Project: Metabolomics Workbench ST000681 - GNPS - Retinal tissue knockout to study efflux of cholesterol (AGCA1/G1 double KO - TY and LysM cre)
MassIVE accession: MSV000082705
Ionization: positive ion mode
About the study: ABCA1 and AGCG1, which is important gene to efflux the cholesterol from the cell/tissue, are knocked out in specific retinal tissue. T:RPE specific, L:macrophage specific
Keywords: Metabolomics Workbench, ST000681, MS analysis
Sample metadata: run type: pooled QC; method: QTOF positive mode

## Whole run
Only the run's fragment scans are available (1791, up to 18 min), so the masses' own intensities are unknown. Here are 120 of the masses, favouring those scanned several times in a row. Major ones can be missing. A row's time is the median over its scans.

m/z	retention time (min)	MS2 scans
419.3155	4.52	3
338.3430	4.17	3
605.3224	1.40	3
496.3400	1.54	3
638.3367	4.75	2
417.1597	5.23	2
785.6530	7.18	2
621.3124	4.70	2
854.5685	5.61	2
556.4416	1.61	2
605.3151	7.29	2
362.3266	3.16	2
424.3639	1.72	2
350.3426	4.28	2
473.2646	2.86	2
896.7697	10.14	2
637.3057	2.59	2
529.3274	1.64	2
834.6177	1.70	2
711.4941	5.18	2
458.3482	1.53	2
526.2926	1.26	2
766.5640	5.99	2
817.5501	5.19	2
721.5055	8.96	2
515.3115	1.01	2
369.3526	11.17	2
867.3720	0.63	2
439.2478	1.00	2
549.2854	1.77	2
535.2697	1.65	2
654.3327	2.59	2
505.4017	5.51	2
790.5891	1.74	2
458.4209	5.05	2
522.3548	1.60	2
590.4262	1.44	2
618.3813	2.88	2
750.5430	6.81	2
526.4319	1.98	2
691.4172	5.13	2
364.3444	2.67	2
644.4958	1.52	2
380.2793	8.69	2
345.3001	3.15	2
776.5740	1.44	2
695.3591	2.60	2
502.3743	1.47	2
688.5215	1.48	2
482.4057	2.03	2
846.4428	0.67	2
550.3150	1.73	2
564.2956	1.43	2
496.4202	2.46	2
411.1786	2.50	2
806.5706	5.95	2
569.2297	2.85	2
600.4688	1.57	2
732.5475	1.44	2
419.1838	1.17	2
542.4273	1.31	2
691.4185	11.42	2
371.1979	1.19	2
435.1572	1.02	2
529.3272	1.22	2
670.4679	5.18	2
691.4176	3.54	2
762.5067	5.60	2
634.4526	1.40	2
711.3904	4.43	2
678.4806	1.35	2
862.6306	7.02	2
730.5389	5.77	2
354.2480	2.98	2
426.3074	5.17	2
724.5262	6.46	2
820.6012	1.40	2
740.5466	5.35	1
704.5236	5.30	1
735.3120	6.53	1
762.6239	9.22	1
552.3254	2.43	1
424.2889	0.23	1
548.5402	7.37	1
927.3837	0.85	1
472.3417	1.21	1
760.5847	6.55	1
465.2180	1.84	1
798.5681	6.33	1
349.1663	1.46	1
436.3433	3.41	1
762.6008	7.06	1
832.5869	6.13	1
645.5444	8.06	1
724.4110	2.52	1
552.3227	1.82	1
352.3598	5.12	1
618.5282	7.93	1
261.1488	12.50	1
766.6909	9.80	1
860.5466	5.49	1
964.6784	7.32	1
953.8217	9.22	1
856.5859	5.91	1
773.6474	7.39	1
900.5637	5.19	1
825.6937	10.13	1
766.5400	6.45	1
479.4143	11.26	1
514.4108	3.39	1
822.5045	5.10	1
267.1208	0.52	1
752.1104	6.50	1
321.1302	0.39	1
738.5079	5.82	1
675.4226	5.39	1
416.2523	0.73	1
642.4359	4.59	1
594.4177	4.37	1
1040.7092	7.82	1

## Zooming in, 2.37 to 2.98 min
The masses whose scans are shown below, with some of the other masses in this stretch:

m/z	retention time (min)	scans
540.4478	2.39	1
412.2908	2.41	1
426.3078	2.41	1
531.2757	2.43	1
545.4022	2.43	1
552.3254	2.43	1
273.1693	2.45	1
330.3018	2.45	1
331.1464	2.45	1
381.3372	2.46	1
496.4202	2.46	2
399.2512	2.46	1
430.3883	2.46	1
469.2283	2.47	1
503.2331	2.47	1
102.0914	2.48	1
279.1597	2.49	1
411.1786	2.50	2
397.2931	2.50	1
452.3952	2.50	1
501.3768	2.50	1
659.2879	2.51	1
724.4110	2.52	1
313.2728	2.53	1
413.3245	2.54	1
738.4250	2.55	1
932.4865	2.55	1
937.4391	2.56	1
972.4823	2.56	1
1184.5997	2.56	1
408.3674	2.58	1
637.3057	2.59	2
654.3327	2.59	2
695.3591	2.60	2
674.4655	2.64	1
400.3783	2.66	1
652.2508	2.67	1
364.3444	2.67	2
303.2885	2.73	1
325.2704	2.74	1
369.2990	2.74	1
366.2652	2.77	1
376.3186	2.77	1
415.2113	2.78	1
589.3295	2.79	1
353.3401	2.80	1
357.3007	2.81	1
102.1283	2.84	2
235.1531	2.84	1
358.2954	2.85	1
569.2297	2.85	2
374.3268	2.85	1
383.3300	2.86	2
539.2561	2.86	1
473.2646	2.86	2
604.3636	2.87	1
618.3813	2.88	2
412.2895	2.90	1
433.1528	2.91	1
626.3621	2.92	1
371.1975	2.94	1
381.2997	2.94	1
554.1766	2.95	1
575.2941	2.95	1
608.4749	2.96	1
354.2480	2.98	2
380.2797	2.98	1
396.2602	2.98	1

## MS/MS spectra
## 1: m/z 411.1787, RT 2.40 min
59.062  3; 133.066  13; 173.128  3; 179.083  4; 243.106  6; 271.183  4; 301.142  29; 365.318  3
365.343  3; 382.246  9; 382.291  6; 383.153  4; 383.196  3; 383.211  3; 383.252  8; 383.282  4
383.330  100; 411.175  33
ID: Ion formula probably C22H28NaO6+. A better scan would help confirm this. Some main peaks are unassigned, so the spectrum may be mixed.

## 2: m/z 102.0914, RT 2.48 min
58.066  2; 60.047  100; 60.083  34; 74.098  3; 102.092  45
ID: Ion formula probably C5H12NO+. Some main peaks are unassigned, so the spectrum may be mixed.

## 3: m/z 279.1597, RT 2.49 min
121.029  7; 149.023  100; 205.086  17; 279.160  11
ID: [M+H]+ of C16H22O4; a weak lead is Dibutyl phthalate, CCCCOC(=O)c1ccccc1C(=O)OCCCC or something close to it. Estimated probability 0.52.
Fragment ions: 121.029 C7H5O2+ | 149.023 C8H5O3+ | 205.086 C12H13O3+ (loss of C4H10O) | 279.160 C16H23O4+ (precursor)

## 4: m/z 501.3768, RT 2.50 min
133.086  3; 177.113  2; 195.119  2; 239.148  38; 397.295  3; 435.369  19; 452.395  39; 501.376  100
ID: Ion formula probably C26H54NaO7+. A better scan would help confirm this. Estimated probability 0.73.
Fragment ions: 239.148 C10H23O6+ | 435.369 C24H51O6+ (loss of C2H3NaO) | 501.376 C26H54NaO7+ (precursor)

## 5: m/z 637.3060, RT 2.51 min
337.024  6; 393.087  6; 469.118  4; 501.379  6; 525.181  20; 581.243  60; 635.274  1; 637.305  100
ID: Ion formula probably C33H51O8P2+. Another ion of the same compound would help confirm this. Estimated probability 0.76.
Fragment ions: 393.087 C15H23O8P2+ | 469.118 C21H27O8P2+ | 525.181 C25H35O8P2+ | 581.243 C29H43O8P2+ (loss of C4H8) | 637.305 C33H51O8P2+ (precursor)

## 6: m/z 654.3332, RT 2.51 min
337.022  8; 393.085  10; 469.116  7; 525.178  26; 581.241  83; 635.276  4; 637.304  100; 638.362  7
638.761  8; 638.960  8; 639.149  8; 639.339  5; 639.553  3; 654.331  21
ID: Tentatively CC(C)(C)c1ccc(OP2(=O)OCC3(CO2)COP(=O)(Oc2ccc(C(C)(C)C)cc2C(C)(C)C)OC3)c(C(C)(C)C)c1 (C33H50O8P2, [M+NH4]+). Estimated probability 0.63.
Fragment ions: 393.085 C15H23O8P2+ | 469.116 C21H27O8P2+ | 525.178 C25H35O8P2+ | 581.241 C29H43O8P2+ (loss of C4H11N) | 637.304 C33H51O8P2+ (loss of NH3) | 654.331 C33H54NO8P2+ (precursor)
Chance of each structure for C33H50O8P2 [M+NH4]+: CC(C)(C)c1ccc(OP2(=O)OCC3(CO2)COP(=O)(Oc2ccc(C(C)(C)C)cc2C(C)(C)C)OC3)c(C(C)(C)C)c1: 63% | something else: 37%

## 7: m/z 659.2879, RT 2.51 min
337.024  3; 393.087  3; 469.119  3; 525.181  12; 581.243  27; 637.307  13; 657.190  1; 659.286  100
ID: Comes out with scan 6, and the two masses fit one molecule, C33H50O8P2, as [M+NH4]+ there and [M+Na]+ here. So this ion is probably C33H50NaO8P2+.
Chance of each structure for C33H50O8P2 [M+Na]+: CC(C)(C)c1ccc(OP2(=O)OCC3(CO2)COP(=O)(Oc2ccc(C(C)(C)C)cc2C(C)(C)C)OC3)c(C(C)(C)C)c1: 48% | something else: 52%

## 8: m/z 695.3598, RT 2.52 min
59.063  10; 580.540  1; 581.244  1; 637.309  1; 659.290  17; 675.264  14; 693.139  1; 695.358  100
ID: Ion formula probably C35H57N2O8P2+. Another ion of the same compound would help confirm this.

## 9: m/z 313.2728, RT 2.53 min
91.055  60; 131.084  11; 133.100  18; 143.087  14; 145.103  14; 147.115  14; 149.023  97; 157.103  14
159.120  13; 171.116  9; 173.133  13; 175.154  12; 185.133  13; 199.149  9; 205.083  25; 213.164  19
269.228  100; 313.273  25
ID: Ion formula probably C19H37O3+. Possibly formed in the source.

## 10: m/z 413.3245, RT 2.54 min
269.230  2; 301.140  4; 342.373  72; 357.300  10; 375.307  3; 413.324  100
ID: Composition C22H46NaO5+; not identified further. Another ion of the same compound would help confirm this.

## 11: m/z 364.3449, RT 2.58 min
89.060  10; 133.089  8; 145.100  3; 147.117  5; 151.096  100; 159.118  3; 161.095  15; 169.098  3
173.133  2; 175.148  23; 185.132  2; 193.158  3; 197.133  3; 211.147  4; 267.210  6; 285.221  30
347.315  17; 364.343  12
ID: [M+NH4]+ of C20H42O4; a weak lead is 2-[2-(2-tetradecoxyethoxy)ethoxy]ethanol, CCCCCCCCCCCCCCOCCOCCOCCO or something close to it. A better scan would help confirm this. Estimated probability 0.58.
Fragment ions: 147.117 C11H15+ | 151.096 C6H15O4+ | 175.148 C13H19+ | 347.315 C20H43O4+ (loss of NH3) | 364.343 C20H46NO4+ (precursor)

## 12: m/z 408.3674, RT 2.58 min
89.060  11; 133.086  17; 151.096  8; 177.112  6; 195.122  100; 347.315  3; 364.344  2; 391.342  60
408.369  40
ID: [M+NH4]+ of C22H46O5; a weak lead is 2-[2-[2-(2-tetradecoxyethoxy)ethoxy]ethoxy]ethanol, CCCCCCCCCCCCCCOCCOCCOCCOCCO or something close to it. Estimated probability 0.51.
Fragment ions: 151.096 C6H15O4+ | 195.122 C8H19O5+ | 391.342 C22H47O5+ (loss of NH3) | 408.369 C22H50NO5+ (precursor)

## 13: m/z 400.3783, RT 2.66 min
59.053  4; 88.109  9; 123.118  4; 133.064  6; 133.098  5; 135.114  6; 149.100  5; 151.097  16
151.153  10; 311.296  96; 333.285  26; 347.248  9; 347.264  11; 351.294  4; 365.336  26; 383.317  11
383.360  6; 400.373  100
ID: Ranked ion formulas (unconfirmed): C24H50NO3+ 0.15.

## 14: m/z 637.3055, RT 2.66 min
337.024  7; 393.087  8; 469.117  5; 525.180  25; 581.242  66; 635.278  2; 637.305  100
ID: Elutes with scan 6, and together they fit one molecule, C33H50O8P2, as [M+NH4]+ there and [M+H]+ here. The ion is then C33H51O8P2+.
Fragment ions: 393.087 C15H23O8P2+ | 469.117 C21H27O8P2+ | 525.180 C25H35O8P2+ | 581.242 C29H43O8P2+ (loss of C4H8) | 637.305 C33H51O8P2+ (precursor)

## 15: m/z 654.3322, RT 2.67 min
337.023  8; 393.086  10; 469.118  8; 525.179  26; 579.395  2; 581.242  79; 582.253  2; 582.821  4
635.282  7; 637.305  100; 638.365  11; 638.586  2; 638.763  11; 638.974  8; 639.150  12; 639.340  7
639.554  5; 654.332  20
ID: Tentatively CC(C)(C)c1ccc(OP2(=O)OCC3(CO2)COP(=O)(Oc2ccc(C(C)(C)C)cc2C(C)(C)C)OC3)c(C(C)(C)C)c1 (C33H50O8P2, [M+NH4]+). Estimated probability 0.62.
Fragment ions: 393.086 C15H23O8P2+ | 469.118 C21H27O8P2+ | 525.179 C25H35O8P2+ | 581.242 C29H43O8P2+ (loss of C4H11N) | 637.305 C33H51O8P2+ (loss of NH3) | 654.332 C33H54NO8P2+ (precursor)
Chance of each structure for C33H50O8P2 [M+NH4]+: CC(C)(C)c1ccc(OP2(=O)OCC3(CO2)COP(=O)(Oc2ccc(C(C)(C)C)cc2C(C)(C)C)OC3)c(C(C)(C)C)c1: 62% | something else: 38%

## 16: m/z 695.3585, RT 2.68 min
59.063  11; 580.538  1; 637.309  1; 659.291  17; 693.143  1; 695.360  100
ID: Ion formula probably C35H57N2O8P2+. Another ion of the same compound would help confirm this.

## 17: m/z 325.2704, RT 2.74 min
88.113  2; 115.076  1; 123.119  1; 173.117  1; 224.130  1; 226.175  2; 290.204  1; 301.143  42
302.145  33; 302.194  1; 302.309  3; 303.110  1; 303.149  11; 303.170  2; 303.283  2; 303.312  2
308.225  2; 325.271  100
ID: Ion formula probably C18H38NaO3+. Another ion of the same compound would help confirm this.

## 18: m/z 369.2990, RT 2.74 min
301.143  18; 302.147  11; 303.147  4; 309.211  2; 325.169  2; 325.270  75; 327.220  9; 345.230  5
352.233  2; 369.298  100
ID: Appears at about the same time as scan 11, and together they fit one molecule, C20H42O4, as [M+NH4]+ there and [M+Na]+ here. Going by this scan only: Ion formula probably C22H41O4+. Possibly formed in the source. Some main peaks are unassigned, so the spectrum may be mixed.

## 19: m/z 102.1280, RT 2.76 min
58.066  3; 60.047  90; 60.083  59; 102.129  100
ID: Ion formula probably C6H16N+. Some main peaks are unassigned, so the spectrum may be mixed.

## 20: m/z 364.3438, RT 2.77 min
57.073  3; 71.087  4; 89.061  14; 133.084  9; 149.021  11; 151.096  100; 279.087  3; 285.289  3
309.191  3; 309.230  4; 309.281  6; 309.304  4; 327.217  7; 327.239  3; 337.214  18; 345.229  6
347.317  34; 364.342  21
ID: Likely formula C20H42O4 ([M+NH4]+, ion C20H46NO4+). A better scan would help confirm this. Estimated probability 0.77.
Fragment ions: 151.096 C6H15O4+ | 347.317 C20H43O4+ (loss of NH3) | 364.342 C20H46NO4+ (precursor)
Chance of each structure for C20H42O4 [M+NH4]+: 2-[2-(2-tetradecoxyethoxy)ethoxy]ethanol, CCCCCCCCCCCCCCOCCOCCOCCO: 43% | something else: 57%

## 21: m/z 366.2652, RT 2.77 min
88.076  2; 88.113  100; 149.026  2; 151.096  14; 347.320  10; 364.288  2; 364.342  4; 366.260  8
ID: Ion formula probably C21H36NO4+. Estimated probability 0.85.
Fragment ions: 88.113 C5H14N+ | 151.096 C6H15O4+ | 366.260 C21H36NO4+ (precursor)
Chance of each structure for C21H35NO4 [M+H]+: CCCCCCCCCCCCNC(Cc1ccc(O)c(O)c1)C(=O)O: 7% | something else: 93%

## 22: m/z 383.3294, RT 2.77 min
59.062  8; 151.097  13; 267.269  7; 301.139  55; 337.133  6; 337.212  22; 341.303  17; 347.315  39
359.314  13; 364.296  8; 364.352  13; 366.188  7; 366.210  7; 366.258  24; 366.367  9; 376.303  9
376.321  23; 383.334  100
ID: Ion formula probably C27H43O+. The call may need more than this one scan. Some main peaks are unassigned, so the spectrum may be mixed.

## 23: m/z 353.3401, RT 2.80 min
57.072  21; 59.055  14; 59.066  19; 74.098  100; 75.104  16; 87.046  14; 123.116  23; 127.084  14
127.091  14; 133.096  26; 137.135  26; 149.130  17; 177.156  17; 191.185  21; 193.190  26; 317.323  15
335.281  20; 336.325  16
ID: Low-mass fragments fit 133.096 C5H13N2O2+.

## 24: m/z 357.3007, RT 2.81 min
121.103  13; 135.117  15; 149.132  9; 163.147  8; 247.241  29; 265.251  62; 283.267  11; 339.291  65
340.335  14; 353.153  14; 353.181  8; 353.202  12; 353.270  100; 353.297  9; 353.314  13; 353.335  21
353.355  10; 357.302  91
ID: Composition C21H41O4+; not identified further.

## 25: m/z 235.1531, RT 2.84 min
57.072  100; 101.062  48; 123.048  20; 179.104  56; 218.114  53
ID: Ion formula probably C11H23O5+. The call may need more than this one scan.

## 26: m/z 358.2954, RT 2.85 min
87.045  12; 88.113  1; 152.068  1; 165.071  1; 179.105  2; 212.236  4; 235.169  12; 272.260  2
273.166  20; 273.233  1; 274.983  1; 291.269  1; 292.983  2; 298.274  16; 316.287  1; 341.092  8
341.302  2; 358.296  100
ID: Ion formula probably C20H40NO4+.

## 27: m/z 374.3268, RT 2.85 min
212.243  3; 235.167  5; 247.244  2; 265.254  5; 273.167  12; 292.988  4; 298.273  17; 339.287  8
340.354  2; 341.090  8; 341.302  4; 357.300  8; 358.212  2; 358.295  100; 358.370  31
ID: Composition C21H44NO4+; not identified further. Estimated probability 0.95. Likely class: Glycerolipids.
Fragment ions: 265.254 C18H33O+ | 298.273 C18H36NO2+ (loss of C3H8O2) | 339.287 C21H39O3+ (loss of H2O + NH3) | 357.300 C21H41O4+ (loss of NH3) | 358.295 C20H40NO4+ (loss of CH4)

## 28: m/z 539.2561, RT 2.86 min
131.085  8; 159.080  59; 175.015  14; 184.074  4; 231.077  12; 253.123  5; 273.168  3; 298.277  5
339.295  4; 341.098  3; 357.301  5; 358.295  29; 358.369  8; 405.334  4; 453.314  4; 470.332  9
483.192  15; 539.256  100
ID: Precursor loses C4H8 to 483.192. Low-mass fragments fit 131.085 C10H11+.

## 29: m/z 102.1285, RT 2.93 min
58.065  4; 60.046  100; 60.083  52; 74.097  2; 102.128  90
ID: Ion formula probably C6H16N+. Some main peaks are unassigned, so the spectrum may be mixed.

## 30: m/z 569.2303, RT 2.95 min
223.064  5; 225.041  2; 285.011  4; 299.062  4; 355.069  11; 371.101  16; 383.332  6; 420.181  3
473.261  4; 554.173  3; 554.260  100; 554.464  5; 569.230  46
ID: Ion formula probably C33H38KO6+. Another ion of the same compound would help confirm this. Some main peaks are unassigned, so the spectrum may be mixed.

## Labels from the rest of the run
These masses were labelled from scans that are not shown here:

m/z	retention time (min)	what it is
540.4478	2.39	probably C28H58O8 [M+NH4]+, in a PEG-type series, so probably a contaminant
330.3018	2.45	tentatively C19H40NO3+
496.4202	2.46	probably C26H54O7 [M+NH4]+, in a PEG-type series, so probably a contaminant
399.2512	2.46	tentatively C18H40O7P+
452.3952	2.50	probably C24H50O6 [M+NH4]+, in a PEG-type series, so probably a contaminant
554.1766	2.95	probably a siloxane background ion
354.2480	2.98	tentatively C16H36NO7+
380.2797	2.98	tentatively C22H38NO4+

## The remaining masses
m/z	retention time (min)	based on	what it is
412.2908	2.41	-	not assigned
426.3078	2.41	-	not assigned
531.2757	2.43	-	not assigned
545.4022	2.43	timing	probably [M+Na]+ of the molecule that gives 540.4478 (C28H58O8), in a PEG-type series, so probably a contaminant
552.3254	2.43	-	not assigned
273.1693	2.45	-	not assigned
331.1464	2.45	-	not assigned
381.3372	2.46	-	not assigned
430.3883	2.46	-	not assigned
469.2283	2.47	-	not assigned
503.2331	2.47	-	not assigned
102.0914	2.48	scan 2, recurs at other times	tentatively C5H12NO+ (the spectrum may be mixed) (perhaps background, or a peak's tail)
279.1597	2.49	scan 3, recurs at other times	tentatively Dibutyl phthalate or an isomer, C16H22O4 [M+H]+, usually a lab contaminant (perhaps background, or a peak's tail)
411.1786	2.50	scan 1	tentatively C22H28NaO6+ (the spectrum may be mixed)
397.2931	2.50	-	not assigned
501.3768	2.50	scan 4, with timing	probably [M+Na]+ of the molecule that gives 496.4202 (C26H54O7), in a PEG-type series, so probably a contaminant
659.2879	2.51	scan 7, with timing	probably [M+Na]+ of the molecule that gives 654.3327 (C33H50O8P2), usually a lab contaminant
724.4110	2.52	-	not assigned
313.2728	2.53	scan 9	tentatively C19H37O3+
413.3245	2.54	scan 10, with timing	probably [M+Na]+ of the molecule that gives 408.3674 (C22H46O5), usually a lab contaminant
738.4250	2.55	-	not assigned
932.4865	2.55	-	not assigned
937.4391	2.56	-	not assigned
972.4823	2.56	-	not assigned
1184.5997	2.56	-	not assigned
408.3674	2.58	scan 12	tentatively 2-[2-[2-(2-tetradecoxyethoxy)ethoxy]ethoxy]ethanol or an isomer, C22H46O5 [M+NH4]+, usually a lab contaminant
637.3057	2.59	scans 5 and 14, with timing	probably [M+H]+ of the molecule that gives 654.3327 (C33H50O8P2), usually a lab contaminant
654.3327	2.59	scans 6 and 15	tentatively CC(C)(C)c1ccc(OP2(=O)OCC3(CO2)COP(=O)(Oc2ccc(C(C)(C)C)cc2C(C)(C)C)OC3)c(C(C)(C)C)c1, C33H50O8P2 [M+NH4]+, usually a lab contaminant
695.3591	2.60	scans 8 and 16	tentatively C35H57N2O8P2+
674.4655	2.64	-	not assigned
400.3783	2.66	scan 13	not assigned
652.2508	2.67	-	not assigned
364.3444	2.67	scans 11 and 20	tentatively 2-[2-(2-tetradecoxyethoxy)ethoxy]ethanol or an isomer, C20H42O4 [M+NH4]+, usually a lab contaminant
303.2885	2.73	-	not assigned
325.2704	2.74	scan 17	tentatively C18H38NaO3+
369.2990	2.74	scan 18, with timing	tentatively C22H41O4+ (the spectrum may be mixed), though it may just be [M+Na]+ of the molecule that gives 364.3444 (tentatively 2-[2-(2-tetradecoxyethoxy)ethoxy]ethanol or an isomer), usually a lab contaminant
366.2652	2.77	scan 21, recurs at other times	tentatively C21H36NO4+ (perhaps background, or a peak's tail)
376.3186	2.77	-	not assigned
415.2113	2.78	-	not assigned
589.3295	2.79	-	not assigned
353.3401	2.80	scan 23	not assigned
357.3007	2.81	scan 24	probably C21H41O4+
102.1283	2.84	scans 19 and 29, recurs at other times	tentatively C6H16N+ (the spectrum may be mixed) (perhaps background, or a peak's tail)
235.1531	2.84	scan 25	tentatively C11H23O5+
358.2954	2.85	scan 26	tentatively C20H40NO4+
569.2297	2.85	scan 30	tentatively C33H38KO6+ (the spectrum may be mixed)
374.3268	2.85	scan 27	C21H44NO4+
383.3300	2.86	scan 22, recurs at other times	tentatively C27H43O+ (the spectrum may be mixed) (perhaps background, or a peak's tail)
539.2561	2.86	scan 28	not assigned
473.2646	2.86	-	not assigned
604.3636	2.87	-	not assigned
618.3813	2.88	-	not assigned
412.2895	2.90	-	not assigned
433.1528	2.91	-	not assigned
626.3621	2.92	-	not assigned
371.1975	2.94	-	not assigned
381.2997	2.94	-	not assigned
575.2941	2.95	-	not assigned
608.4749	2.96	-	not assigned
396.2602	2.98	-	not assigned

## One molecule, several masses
- At 2.39 min, 2 masses probably come from one molecule, C28H58O8, in a PEG-type series, so probably a contaminant: 540.4478 [M+NH4]+ and 545.4022 [M+Na]+.
- At 2.46 min, 2 masses probably come from one molecule, C26H54O7, in a PEG-type series, so probably a contaminant: 496.4202 [M+NH4]+ and 501.3768 [M+Na]+.
- At 2.58 min, 2 masses probably come from one molecule, tentatively 2-[2-[2-(2-tetradecoxyethoxy)ethoxy]ethoxy]ethanol or an isomer (C22H46O5), usually a lab contaminant: 408.3674 [M+NH4]+ and 413.3245 [M+Na]+.
- At 2.59 min, 3 masses probably come from one molecule, tentatively CC(C)(C)c1ccc(OP2(=O)OCC3(CO2)COP(=O)(Oc2ccc(C(C)(C)C)cc2C(C)(C)C)OC3)c(C(C)(C)C)c1 (C33H50O8P2), usually a lab contaminant: 654.3327 [M+NH4]+, 637.3057 [M+H]+ and 659.2879 [M+Na]+.